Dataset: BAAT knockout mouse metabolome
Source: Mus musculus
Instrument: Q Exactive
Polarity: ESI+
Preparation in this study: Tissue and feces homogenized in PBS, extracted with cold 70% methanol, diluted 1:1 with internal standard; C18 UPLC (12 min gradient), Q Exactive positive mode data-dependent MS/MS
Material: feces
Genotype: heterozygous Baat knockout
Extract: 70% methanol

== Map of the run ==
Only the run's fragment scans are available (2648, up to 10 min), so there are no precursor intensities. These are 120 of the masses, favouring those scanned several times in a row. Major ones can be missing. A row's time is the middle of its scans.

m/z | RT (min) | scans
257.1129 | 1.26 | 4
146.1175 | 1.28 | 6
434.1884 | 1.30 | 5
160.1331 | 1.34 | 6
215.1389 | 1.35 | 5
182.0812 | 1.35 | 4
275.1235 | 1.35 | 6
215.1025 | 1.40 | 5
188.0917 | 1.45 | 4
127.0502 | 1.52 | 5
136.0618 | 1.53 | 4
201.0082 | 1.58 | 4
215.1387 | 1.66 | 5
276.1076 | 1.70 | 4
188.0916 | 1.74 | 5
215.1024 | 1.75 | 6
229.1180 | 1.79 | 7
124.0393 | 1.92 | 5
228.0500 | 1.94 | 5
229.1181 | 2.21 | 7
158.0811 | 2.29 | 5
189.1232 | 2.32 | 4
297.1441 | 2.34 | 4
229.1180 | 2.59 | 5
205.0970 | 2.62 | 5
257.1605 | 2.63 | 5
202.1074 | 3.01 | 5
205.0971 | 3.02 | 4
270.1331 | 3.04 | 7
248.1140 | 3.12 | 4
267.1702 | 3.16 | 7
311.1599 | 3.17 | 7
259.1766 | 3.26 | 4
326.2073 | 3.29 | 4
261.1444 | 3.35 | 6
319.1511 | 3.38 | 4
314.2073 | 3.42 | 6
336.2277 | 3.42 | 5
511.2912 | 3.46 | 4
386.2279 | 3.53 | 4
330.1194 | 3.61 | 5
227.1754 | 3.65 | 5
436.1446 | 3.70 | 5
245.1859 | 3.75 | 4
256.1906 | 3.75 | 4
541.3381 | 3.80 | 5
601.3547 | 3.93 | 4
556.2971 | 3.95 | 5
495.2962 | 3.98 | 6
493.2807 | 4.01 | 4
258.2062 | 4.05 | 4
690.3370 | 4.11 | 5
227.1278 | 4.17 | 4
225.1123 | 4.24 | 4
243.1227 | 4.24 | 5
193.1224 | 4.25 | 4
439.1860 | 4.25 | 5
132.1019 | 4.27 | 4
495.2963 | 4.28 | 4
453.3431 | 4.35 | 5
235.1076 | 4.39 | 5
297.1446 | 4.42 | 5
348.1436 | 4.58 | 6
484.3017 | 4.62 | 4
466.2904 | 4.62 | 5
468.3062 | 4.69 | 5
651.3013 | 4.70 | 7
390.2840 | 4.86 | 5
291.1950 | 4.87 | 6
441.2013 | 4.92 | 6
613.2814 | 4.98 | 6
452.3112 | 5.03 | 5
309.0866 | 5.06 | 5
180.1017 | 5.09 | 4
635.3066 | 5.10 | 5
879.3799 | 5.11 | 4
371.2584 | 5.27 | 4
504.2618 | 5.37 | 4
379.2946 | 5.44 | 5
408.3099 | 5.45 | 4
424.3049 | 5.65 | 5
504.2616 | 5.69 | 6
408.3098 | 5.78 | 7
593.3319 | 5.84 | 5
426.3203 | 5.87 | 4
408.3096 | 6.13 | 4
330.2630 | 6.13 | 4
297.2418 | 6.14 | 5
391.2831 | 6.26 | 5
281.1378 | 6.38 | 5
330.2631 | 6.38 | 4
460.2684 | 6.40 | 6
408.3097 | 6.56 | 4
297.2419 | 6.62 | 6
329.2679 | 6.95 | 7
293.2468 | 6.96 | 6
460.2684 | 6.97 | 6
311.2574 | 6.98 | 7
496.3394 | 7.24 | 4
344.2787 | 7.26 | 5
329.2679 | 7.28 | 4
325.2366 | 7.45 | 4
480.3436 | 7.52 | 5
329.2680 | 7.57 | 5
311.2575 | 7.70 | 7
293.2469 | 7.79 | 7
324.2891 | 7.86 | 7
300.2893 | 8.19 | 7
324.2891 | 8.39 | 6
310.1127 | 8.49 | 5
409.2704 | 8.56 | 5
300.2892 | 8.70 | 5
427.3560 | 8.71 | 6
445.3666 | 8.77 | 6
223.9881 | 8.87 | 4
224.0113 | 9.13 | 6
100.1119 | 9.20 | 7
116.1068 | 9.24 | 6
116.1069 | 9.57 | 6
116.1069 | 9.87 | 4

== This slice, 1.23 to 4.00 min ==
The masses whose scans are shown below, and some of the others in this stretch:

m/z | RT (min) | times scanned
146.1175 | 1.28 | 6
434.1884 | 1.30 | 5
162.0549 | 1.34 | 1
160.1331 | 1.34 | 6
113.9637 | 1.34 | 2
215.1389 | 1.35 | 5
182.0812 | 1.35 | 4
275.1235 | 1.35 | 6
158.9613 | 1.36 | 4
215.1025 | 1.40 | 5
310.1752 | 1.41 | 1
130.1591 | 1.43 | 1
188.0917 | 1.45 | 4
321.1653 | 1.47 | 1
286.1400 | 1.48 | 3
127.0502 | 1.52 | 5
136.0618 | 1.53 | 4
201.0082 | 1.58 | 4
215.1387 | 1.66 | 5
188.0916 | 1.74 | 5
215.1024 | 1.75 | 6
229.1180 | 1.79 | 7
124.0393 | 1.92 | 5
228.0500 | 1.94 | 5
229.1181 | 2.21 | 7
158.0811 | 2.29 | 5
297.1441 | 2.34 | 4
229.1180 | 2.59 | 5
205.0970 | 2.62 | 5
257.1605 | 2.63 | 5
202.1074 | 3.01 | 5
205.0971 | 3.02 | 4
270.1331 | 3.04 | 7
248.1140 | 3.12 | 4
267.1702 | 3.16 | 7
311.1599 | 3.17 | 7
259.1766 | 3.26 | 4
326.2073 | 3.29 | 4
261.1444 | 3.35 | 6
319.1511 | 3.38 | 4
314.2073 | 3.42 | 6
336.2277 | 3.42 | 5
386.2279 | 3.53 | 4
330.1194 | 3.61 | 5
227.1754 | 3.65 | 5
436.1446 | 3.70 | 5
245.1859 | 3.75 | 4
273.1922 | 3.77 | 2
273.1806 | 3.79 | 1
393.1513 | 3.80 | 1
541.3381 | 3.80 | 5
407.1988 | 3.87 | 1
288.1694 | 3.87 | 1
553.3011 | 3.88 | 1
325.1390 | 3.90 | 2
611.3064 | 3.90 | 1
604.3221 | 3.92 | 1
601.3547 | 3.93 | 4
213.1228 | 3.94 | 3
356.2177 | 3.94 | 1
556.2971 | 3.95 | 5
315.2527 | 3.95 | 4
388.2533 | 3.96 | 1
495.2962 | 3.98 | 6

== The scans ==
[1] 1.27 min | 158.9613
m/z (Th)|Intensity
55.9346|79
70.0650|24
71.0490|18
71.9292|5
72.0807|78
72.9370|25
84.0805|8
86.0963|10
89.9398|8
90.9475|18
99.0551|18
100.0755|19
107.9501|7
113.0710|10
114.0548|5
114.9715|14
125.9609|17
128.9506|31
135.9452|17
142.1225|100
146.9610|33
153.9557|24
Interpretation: Likely salt cluster ion.

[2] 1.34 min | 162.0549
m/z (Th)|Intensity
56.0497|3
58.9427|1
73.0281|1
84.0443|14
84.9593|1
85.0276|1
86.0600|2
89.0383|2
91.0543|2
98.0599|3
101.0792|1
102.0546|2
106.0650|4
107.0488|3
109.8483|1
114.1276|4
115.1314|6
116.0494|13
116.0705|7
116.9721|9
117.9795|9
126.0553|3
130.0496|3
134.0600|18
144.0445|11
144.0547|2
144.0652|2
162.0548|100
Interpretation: The ion is C9H8NO2+. This scan alone may not settle the call.

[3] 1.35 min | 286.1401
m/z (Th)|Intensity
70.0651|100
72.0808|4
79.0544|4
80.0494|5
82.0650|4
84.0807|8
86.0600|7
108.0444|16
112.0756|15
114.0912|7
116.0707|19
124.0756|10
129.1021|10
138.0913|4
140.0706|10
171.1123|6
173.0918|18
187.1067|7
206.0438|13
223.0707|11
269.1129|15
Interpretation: Tentative composition C12H20N3O5+.
Peak assignments: 70.0651 C4H8N+ | 72.0808 C4H10N+ | 79.0544 C6H7+ | 80.0494 C5H6N+ | 82.0650 C5H8N+ | 84.0807 C5H10N+ | 86.0600 C4H8NO+ | 108.0444 C6H6NO+ | 112.0756 C6H10NO+ | 114.0912 C6H12NO+ | 116.0707 C5H10NO2+ | 124.0756 C7H10NO+ | 129.1021 C6H13N2O+ | 138.0913 C8H12NO+ | 140.0706 C7H10NO2+ | 171.1123 C8H15N2O2+ | 173.0918 C7H13N2O3+ | 187.1067 C8H15N2O3+ (loss of C4H5NO2) | 223.0707 C10H11N2O4+ | 269.1129 C12H17N2O5+ (loss of NH3)

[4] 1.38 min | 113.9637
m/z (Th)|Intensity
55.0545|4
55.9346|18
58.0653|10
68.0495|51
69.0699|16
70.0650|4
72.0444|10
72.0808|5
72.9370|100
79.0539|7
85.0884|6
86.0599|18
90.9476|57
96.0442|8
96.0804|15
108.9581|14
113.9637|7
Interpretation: Reads as iron adduct ion (FeC2H4NO+).

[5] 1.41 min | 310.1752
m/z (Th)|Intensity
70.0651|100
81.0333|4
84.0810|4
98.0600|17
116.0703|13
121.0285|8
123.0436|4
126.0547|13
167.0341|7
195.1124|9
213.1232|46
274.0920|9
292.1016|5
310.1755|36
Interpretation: Likely Pro-Pro-Pro, O=C(O)C1CCCN1C(=O)C1CCCN1C(=O)C1CCCN1 or a close isomer (C15H23N3O4, [M+H]+). Likely class: Polypeptides.
Peak assignments: 70.0651 C4H8N+ | 81.0333 C5H5O+ | 84.0810 C5H10N+ | 98.0600 C5H8NO+ | 116.0703 C5H10NO2+ | 121.0285 C7H5O2+ | 123.0436 C7H7O2+ | 126.0547 C6H8NO2+ | 167.0341 C8H7O4+ | 195.1124 C10H15N2O2+ | 213.1232 C10H17N2O3+ (loss of C5H7NO) | 310.1755 C15H24N3O4+ precursor

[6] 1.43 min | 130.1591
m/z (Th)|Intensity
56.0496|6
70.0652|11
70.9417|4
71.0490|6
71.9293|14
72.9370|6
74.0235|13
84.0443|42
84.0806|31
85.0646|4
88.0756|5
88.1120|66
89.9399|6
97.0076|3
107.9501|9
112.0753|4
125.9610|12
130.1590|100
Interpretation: Tentative composition C8H20N+.

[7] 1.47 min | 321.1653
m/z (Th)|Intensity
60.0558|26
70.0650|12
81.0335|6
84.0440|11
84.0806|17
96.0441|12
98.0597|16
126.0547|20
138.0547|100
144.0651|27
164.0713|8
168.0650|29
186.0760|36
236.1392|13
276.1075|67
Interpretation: The ion is C13H25N2O7+. Likely class: Organooxygen compounds.
Peak assignments: 70.0650 C4H8N+ | 81.0335 C5H5O+ | 84.0440 C4H6NO+ | 84.0806 C5H10N+ | 96.0441 C5H6NO+ | 98.0597 C5H8NO+ | 126.0547 C6H8NO2+ | 138.0547 C7H8NO2+ | 144.0651 C6H10NO3+ | 164.0713 C9H10NO2+ | 168.0650 C8H10NO3+ | 186.0760 C8H12NO4+ | 276.1075 C11H18NO7+ (loss of C2H7N)

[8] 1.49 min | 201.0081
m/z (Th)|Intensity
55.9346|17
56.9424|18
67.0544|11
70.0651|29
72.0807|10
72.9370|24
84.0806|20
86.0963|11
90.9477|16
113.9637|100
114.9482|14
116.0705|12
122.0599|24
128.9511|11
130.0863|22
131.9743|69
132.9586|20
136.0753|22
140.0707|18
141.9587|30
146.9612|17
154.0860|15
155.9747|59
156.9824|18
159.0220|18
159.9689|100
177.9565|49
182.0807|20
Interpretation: Likely inorganic or metal-containing ion.

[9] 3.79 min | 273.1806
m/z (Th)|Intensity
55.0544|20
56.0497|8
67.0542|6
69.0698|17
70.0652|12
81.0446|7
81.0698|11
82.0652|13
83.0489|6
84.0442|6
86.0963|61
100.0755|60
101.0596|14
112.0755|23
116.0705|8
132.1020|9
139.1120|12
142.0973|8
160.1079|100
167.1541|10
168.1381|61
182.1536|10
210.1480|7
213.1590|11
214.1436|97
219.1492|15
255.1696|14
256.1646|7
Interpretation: Mass differences fit H2O to 255.1696, 3 H2O to 219.1492, C2H4O2 to 213.1590. By mass alone: 168.1381 C10H18NO+, 167.1541 C10H19N2+, 139.1120 C9H15O+, 132.1020 C6H14NO2+, 116.0705 C5H10NO2+, 112.0755 C6H10NO+, 101.0596 C5H9O2+, 100.0755 C5H10NO+, 86.0963 C5H12N+, 84.0442 C4H6NO+, 83.0489 C5H7O+, 82.0652 C5H8N+, 81.0698 C6H9+, 81.0446 C4H5N2+, 70.0652 C4H8N+, 69.0698 C5H9+, 67.0542 C5H7+, 56.0497 C3H6N+, 55.0544 C4H7+. No formula scored well. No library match.

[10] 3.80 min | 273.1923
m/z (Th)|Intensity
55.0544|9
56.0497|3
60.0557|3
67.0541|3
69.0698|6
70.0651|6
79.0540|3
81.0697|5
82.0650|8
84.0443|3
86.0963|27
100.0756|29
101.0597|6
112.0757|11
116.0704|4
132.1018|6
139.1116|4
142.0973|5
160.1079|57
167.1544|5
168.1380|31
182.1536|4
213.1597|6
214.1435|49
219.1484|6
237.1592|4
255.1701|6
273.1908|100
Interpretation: Ion C12H25N4O3+, likely [M+H]+ of C12H24N4O3; structure open. Likely class: Carboxylic acids and derivatives.
Ranked candidates for C12H24N4O3 [M+H]+: CCC(C)C(NC(=O)CCCCNC(=N)N)C(=O)O (in silico) 14% | CC(C)CC(NC(=O)CCCCNC(=N)N)C(=O)O (in silico) 5% | none of these 81%
Peak assignments: 55.0544 C4H7+ | 56.0497 C3H6N+ | 67.0541 C5H7+ | 69.0698 C5H9+ | 70.0651 C4H8N+ | 79.0540 C6H7+ | 81.0697 C6H9+ | 82.0650 C5H8N+ | 84.0443 C4H6NO+ | 86.0963 C5H12N+ | 100.0756 C5H10NO+ | 101.0597 C5H9O2+ | 112.0757 C6H10NO+ | 116.0704 C5H10NO2+ | 132.1018 C6H14NO2+ | 139.1116 C9H15O+ | 142.0973 C6H12N3O+ | 160.1079 C6H14N3O2+ | 167.1544 C10H19N2+ | 168.1380 C10H18NO+ | 182.1536 C11H20NO+ (loss of CH5N3O2) | 213.1597 C11H21N2O2+ (loss of CH4N2O) | 214.1435 C11H20NO3+ (loss of CH5N3) | 273.1908 C12H25N4O3+ precursor

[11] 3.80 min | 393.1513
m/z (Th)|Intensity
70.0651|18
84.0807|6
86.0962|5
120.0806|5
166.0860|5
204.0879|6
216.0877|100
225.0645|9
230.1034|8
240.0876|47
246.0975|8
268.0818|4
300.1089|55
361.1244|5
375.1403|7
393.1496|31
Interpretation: Tentatively COC(=O)NC(C(=O)OC)C(O)Cc1c(C)nc2n(C)c3nc[nH]c3c(=O)n12 (C16H20N6O6, [M+H]+). Likely class: Carboxylic acids and derivatives.
Ranked candidates for C16H20N6O6 [M+H]+: COC(=O)NC(C(=O)OC)C(O)Cc1c(C)nc2n(C)c3nc[nH]c3c(=O)n12 67% | none of these 33%
Peak assignments: 70.0651 C4H8N+ | 84.0807 C5H10N+ | 86.0962 C5H12N+ | 120.0806 C8H10N+ | 166.0860 C9H12NO2+ | 204.0879 C9H10N5O+ | 216.0877 C10H10N5O+ | 230.1034 C11H12N5O+ | 240.0876 C12H10N5O+ | 300.1089 C14H14N5O3+ (loss of C2H7NO3) | 361.1244 C15H17N6O5+ (loss of CH4O) | 375.1403 C16H19N6O5+ (loss of H2O) | 393.1496 C16H21N6O6+ precursor

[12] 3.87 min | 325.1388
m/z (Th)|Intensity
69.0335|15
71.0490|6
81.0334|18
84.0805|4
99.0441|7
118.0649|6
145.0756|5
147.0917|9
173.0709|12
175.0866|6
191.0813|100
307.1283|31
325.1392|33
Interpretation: [M+H]+ of C15H20N2O6, probably Quinoxalinedione + 2Methyl +, Cc1cc2[nH]c(=O)c(=O)n(CC(O)C(O)C(O)CO)c2cc1C. Likely class: Diazanaphthalenes.
Ranked candidates for C15H20N2O6 [M+H]+: Quinoxalinedione + 2Methyl +, Cc1cc2[nH]c(=O)c(=O)n(CC(O)C(O)C(O)CO)c2cc1C 83% | none of these 17%
Peak assignments: 69.0335 C4H5O+ | 71.0490 C4H7O+ | 81.0334 C5H5O+ | 84.0805 C5H10N+ | 99.0441 C5H7O2+ | 118.0649 C8H8N+ | 145.0756 C9H9N2+ | 147.0917 C9H11N2+ | 173.0709 C10H9N2O+ | 175.0866 C10H11N2O+ | 191.0813 C10H11N2O2+ (piece *n1c(=O)c(=O)[nH]c2cc(C)c(C)cc21) | 307.1283 C15H19N2O5+ (loss of H2O) | 325.1392 C15H21N2O6+ precursor

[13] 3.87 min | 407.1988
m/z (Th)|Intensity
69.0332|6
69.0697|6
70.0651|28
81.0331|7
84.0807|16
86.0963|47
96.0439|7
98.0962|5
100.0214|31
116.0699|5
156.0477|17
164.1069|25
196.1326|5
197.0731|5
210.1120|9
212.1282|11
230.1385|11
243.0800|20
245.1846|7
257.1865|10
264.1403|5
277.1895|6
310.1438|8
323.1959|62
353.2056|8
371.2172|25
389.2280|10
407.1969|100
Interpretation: By mass alone: 164.1069 C10H14NO+, 116.0699 C5H10NO2+, 98.0962 C6H12N+, 86.0963 C5H12N+, 84.0807 C5H10N+, 81.0331 C5H5O+, 70.0651 C4H8N+, 69.0697 C5H9+, 69.0332 C4H5O+. Formula candidates: C21H31N2O4S+ 0.45. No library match.

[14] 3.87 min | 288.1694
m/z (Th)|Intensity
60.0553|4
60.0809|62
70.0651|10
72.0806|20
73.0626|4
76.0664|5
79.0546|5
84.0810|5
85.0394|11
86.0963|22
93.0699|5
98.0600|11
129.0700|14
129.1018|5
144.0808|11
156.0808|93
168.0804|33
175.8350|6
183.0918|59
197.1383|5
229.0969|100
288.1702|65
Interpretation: Tentative composition C16H22N3O2+.
Ranked candidates for C16H22N3O2 [M]+: C[N+](C)(C)CC1NC(C(=O)O)Cc2c1[nH]c1ccccc21 (in silico) 20% | none of these 80%
Peak assignments: 60.0809 C3H10N+ | 70.0651 C4H8N+ | 72.0806 C4H10N+ | 79.0546 C6H7+ | 84.0810 C5H10N+ | 85.0394 C3H5N2O+ | 86.0963 C5H12N+ | 93.0699 C7H9+ | 98.0600 C5H8NO+ | 129.0700 C10H9+ | 129.1018 C6H13N2O+ | 144.0808 C10H10N+ | 156.0808 C11H10N+ | 168.0804 C12H10N+ | 183.0918 C12H11N2+ | 229.0969 C13H13N2O2+ (loss of C3H9N) | 288.1702 C16H22N3O2+ precursor

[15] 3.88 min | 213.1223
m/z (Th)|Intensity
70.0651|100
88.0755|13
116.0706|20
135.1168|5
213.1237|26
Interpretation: Tentatively Pro-Pro, O=C(O)C1CCCN1C(=O)C1CCCN1 or a related isomer (C10H16N2O3, [M+H]+). Likely class: Carboxylic acids and derivatives.
Peak assignments: 70.0651 C4H8N+ | 88.0755 C4H10NO+ | 116.0706 C5H10NO2+ (loss of C5H7NO) | 213.1237 C10H17N2O3+ precursor

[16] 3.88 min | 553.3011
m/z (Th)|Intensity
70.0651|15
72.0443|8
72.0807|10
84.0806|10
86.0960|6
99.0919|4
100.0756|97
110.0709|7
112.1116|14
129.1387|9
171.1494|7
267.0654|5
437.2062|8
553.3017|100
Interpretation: Tentative composition C30H41N4O6+. This ion alone may not settle the call.
Peak assignments: 70.0651 C4H8N+ | 72.0443 C3H6NO+ | 72.0807 C4H10N+ | 84.0806 C5H10N+ | 86.0960 C5H12N+ | 99.0919 C5H11N2+ | 100.0756 C5H10NO+ | 110.0709 C5H8N3+ | 112.1116 C7H14N+ | 129.1387 C7H17N2+ | 171.1494 C9H19N2O+ | 437.2062 C25H29N2O5+ | 553.3017 C30H41N4O6+ precursor

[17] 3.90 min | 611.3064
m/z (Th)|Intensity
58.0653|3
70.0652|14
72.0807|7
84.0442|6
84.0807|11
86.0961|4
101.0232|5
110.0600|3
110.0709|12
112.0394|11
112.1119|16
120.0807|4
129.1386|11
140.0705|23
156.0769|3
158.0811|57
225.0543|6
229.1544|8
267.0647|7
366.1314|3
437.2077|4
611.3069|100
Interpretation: By mass alone: 158.0811 C7H12NO3+, 156.0769 C6H10N3O2+, 140.0705 C7H10NO2+, 129.1386 C7H17N2+, 120.0807 C8H10N+, 112.1119 C7H14N+, 112.0394 C5H6NO2+, 110.0709 C5H8N3+, 110.0600 C6H8NO+, 101.0232 C4H5O3+, 86.0961 C5H12N+, 84.0807 C5H10N+, 84.0442 C4H6NO+, 72.0807 C4H10N+, 70.0652 C4H8N+, 58.0653 C3H8N+. No formula scored well. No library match.

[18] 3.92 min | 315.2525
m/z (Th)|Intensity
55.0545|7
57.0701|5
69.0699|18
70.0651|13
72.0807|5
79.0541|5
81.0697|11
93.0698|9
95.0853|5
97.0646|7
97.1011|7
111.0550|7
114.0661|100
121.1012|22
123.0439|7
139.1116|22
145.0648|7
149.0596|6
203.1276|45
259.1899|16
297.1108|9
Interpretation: Mass differences fit C4H8 to 259.1899. By mass alone: 139.1116 C9H15O+, 114.0661 C4H8N3O+, 111.0550 C5H7N2O+, 97.1011 C7H13+, 97.0646 C6H9O+, 95.0853 C7H11+, 93.0698 C7H9+, 81.0697 C6H9+, 72.0807 C4H10N+, 70.0651 C4H8N+, 69.0699 C5H9+, 55.0545 C4H7+. No formula scored well. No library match.

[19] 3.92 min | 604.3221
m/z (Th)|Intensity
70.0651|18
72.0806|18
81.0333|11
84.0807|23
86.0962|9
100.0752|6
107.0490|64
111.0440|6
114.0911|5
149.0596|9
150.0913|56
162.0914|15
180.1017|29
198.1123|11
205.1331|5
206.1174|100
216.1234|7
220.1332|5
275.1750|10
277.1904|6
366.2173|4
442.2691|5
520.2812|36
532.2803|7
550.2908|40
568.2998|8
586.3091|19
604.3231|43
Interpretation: Tentative composition C31H46N3O9+.
Ranked candidates for C31H45N3O9 [M+H]+: O=C(CCc1ccc(O)cc1)NCCCN(CCCCNCC(=O)C(O)C(O)C(O)CO)C(=O)CCc1ccc(O)cc1 (in silico) 14% | none of these 86%
Peak assignments: 70.0651 C4H8N+ | 72.0806 C4H10N+ | 81.0333 C5H5O+ | 84.0807 C5H10N+ | 86.0962 C5H12N+ | 100.0752 C5H10NO+ | 107.0490 C7H7O+ | 111.0440 C6H7O2+ | 114.0911 C6H12NO+ | 149.0596 C9H9O2+ | 150.0913 C9H12NO+ | 162.0914 C10H12NO+ | 180.1017 C10H14NO2+ | 198.1123 C10H16NO3+ | 205.1331 C12H17N2O+ | 206.1174 C12H16NO2+ | 216.1234 C10H18NO4+ | 220.1332 C13H18NO2+ | 275.1750 C16H23N2O2+ | 277.1904 C16H25N2O2+ | 366.2173 C22H28N3O2+ | 442.2691 C25H36N3O4+ | 520.2812 C30H38N3O5+ | 532.2803 C31H38N3O5+ | 550.2908 C31H40N3O6+ (loss of 3 H2O) | 568.2998 C31H42N3O7+ (loss of 2 H2O) | 586.3091 C31H44N3O8+ (loss of H2O) | 604.3231 C31H46N3O9+ precursor

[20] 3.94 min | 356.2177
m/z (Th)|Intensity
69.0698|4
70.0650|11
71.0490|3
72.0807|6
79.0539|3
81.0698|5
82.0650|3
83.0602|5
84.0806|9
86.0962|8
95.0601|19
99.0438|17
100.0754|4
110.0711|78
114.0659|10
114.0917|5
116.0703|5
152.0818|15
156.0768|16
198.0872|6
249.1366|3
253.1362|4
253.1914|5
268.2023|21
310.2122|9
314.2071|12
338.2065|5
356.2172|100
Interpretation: [M+H]+ of C17H29N3O5, probably N(alpha)-acetyl-N(tele)-(1,4-dihydroxynonan-3-yl)-histidine, CCCCCC(O)C(CCO)n1cnc(CC(NC(C)=O)C(=O)O)c1. Likely class: Carboxylic acids and derivatives.
Ranked candidates for C17H29N3O5 [M+H]+: N(alpha)-acetyl-N(tele)-(1,4-dihydroxynonan-3-yl)-histidine, CCCCCC(O)C(CCO)n1cnc(CC(NC(C)=O)C(=O)O)c1 76% | none of these 24%
Peak assignments: 69.0698 C5H9+ | 70.0650 C4H8N+ | 71.0490 C4H7O+ | 72.0807 C4H10N+ | 79.0539 C6H7+ | 81.0698 C6H9+ | 82.0650 C5H8N+ | 83.0602 C4H7N2+ | 84.0806 C5H10N+ | 86.0962 C5H12N+ | 95.0601 C5H7N2+ | 99.0438 C5H7O2+ | 100.0754 C5H10NO+ | 110.0711 C5H8N3+ histidine immonium | 114.0659 C4H8N3O+ | 114.0917 C6H12NO+ | 116.0703 C5H10NO2+ | 152.0818 C7H10N3O+ | 156.0768 C6H10N3O2+ | 198.0872 C8H12N3O3+ (piece *n1cnc(CC(NC(C)=O)C(=O)O)c1) | 253.1914 C14H25N2O2+ | 268.2023 C14H26N3O2+ (loss of C3H4O3) | 310.2122 C16H28N3O3+ (loss of CH2O2) | 314.2071 C15H28N3O4+ (loss of C2H2O) | 338.2065 C17H28N3O4+ (loss of H2O) | 356.2172 C17H30N3O5+ precursor

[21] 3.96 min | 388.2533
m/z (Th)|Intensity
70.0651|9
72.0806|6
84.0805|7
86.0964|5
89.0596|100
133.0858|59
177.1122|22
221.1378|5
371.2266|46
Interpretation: [M+NH4]+ of C16H34O9, probably Octaethylene glycol, OCCOCCOCCOCCOCCOCCOCCOCCO. Likely class: Organooxygen compounds.
Ranked candidates for C16H34O9 [M+NH4]+: Octaethylene glycol, OCCOCCOCCOCCOCCOCCOCCOCCO 90% | none of these 10%
Peak assignments: 89.0596 C4H9O2+ (piece *CCOCCO) | 133.0858 C6H13O3+ (piece *CCOCCOCCO) | 177.1122 C8H17O4+ (piece *CCOCCOCCOCCO) | 371.2266 C16H35O9+ (loss of NH3)

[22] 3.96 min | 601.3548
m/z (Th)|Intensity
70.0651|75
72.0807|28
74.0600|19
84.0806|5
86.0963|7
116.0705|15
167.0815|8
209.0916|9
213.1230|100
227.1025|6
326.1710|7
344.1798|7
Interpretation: Tentative composition C27H49N6O9+.
Peak assignments: 70.0651 C4H8N+ | 72.0807 C4H10N+ | 74.0600 C3H8NO+ | 84.0806 C5H10N+ | 86.0963 C5H12N+ | 116.0705 C5H10NO2+ | 167.0815 C8H11N2O2+ | 209.0916 C10H13N2O3+ | 213.1230 C10H17N2O3+ | 227.1025 C10H15N2O4+ | 326.1710 C15H24N3O5+

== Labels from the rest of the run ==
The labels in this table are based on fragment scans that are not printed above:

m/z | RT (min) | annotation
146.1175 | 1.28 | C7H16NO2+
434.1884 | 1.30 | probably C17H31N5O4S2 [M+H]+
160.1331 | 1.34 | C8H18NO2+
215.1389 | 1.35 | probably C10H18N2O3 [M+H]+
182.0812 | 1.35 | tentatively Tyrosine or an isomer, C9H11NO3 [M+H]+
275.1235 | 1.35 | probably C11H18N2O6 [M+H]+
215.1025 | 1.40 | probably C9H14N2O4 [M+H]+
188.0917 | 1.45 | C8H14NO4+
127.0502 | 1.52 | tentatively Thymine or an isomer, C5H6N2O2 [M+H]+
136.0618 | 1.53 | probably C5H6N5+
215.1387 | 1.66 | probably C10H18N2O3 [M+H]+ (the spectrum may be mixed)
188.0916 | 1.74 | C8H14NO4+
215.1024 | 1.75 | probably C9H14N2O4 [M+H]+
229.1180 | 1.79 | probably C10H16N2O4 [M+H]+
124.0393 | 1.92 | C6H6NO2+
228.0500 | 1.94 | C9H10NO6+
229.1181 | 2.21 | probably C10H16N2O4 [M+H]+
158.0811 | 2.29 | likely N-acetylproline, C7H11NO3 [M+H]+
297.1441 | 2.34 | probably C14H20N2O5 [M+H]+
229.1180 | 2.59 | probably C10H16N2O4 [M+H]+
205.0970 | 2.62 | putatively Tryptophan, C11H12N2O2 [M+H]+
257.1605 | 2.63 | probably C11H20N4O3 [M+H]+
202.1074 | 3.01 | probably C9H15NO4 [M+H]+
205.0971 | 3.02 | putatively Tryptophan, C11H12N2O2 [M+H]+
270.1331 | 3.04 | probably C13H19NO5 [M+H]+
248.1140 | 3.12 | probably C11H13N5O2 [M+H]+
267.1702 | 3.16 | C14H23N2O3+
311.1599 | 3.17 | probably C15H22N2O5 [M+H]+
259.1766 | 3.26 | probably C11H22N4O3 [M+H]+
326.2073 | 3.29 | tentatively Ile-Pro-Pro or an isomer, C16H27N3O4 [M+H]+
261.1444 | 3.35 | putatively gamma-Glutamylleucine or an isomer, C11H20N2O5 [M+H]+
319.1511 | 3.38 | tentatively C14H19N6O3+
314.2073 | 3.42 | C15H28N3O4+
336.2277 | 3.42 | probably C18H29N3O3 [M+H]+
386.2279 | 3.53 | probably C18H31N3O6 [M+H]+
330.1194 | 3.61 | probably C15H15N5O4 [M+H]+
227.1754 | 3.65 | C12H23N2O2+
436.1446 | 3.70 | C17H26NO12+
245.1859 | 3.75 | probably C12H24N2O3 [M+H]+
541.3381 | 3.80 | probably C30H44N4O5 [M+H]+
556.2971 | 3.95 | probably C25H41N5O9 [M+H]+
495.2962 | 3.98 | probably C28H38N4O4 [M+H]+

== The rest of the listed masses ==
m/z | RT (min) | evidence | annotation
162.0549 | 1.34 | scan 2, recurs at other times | probably C9H8NO2+ (perhaps background, or a peak's tail)
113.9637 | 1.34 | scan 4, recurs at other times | probably an iron adduct ion (perhaps background, or a peak's tail)
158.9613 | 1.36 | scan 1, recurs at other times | probably a salt cluster ion (perhaps background, or a peak's tail)
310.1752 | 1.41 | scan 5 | likely Pro-Pro-Pro or an isomer, C15H23N3O4 [M+H]+
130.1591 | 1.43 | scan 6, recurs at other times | tentatively C8H20N+ (perhaps background, or a peak's tail)
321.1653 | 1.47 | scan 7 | C13H25N2O7+
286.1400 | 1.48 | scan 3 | tentatively C12H20N3O5+
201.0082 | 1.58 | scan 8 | probably an inorganic or metal-containing ion
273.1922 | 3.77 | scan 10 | probably C12H24N4O3 [M+H]+
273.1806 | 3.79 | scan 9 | unknown
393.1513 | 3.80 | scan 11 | tentatively COC(=O)NC(C(=O)OC)C(O)Cc1c(C)nc2n(C)c3nc[nH]c3c(=O)n12, C16H20N6O6 [M+H]+
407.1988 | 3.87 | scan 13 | unknown
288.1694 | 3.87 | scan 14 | tentatively C16H22N3O2+
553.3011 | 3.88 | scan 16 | tentatively C30H41N4O6+
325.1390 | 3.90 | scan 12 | likely Quinoxalinedione + 2Methyl +, C15H20N2O6 [M+H]+
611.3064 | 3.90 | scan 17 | unknown
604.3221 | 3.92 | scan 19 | tentatively C31H46N3O9+
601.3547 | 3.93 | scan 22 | tentatively C27H49N6O9+
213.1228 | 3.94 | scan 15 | tentatively Pro-Pro or an isomer, C10H16N2O3 [M+H]+
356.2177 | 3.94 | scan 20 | likely N(alpha)-acetyl-N(tele)-(1,4-dihydroxynonan-3-yl)-histidine, C17H29N3O5 [M+H]+
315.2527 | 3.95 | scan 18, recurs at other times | unknown (perhaps background, or a peak's tail)
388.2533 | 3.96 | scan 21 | likely Octaethylene glycol, C16H34O9 [M+NH4]+, usually a lab contaminant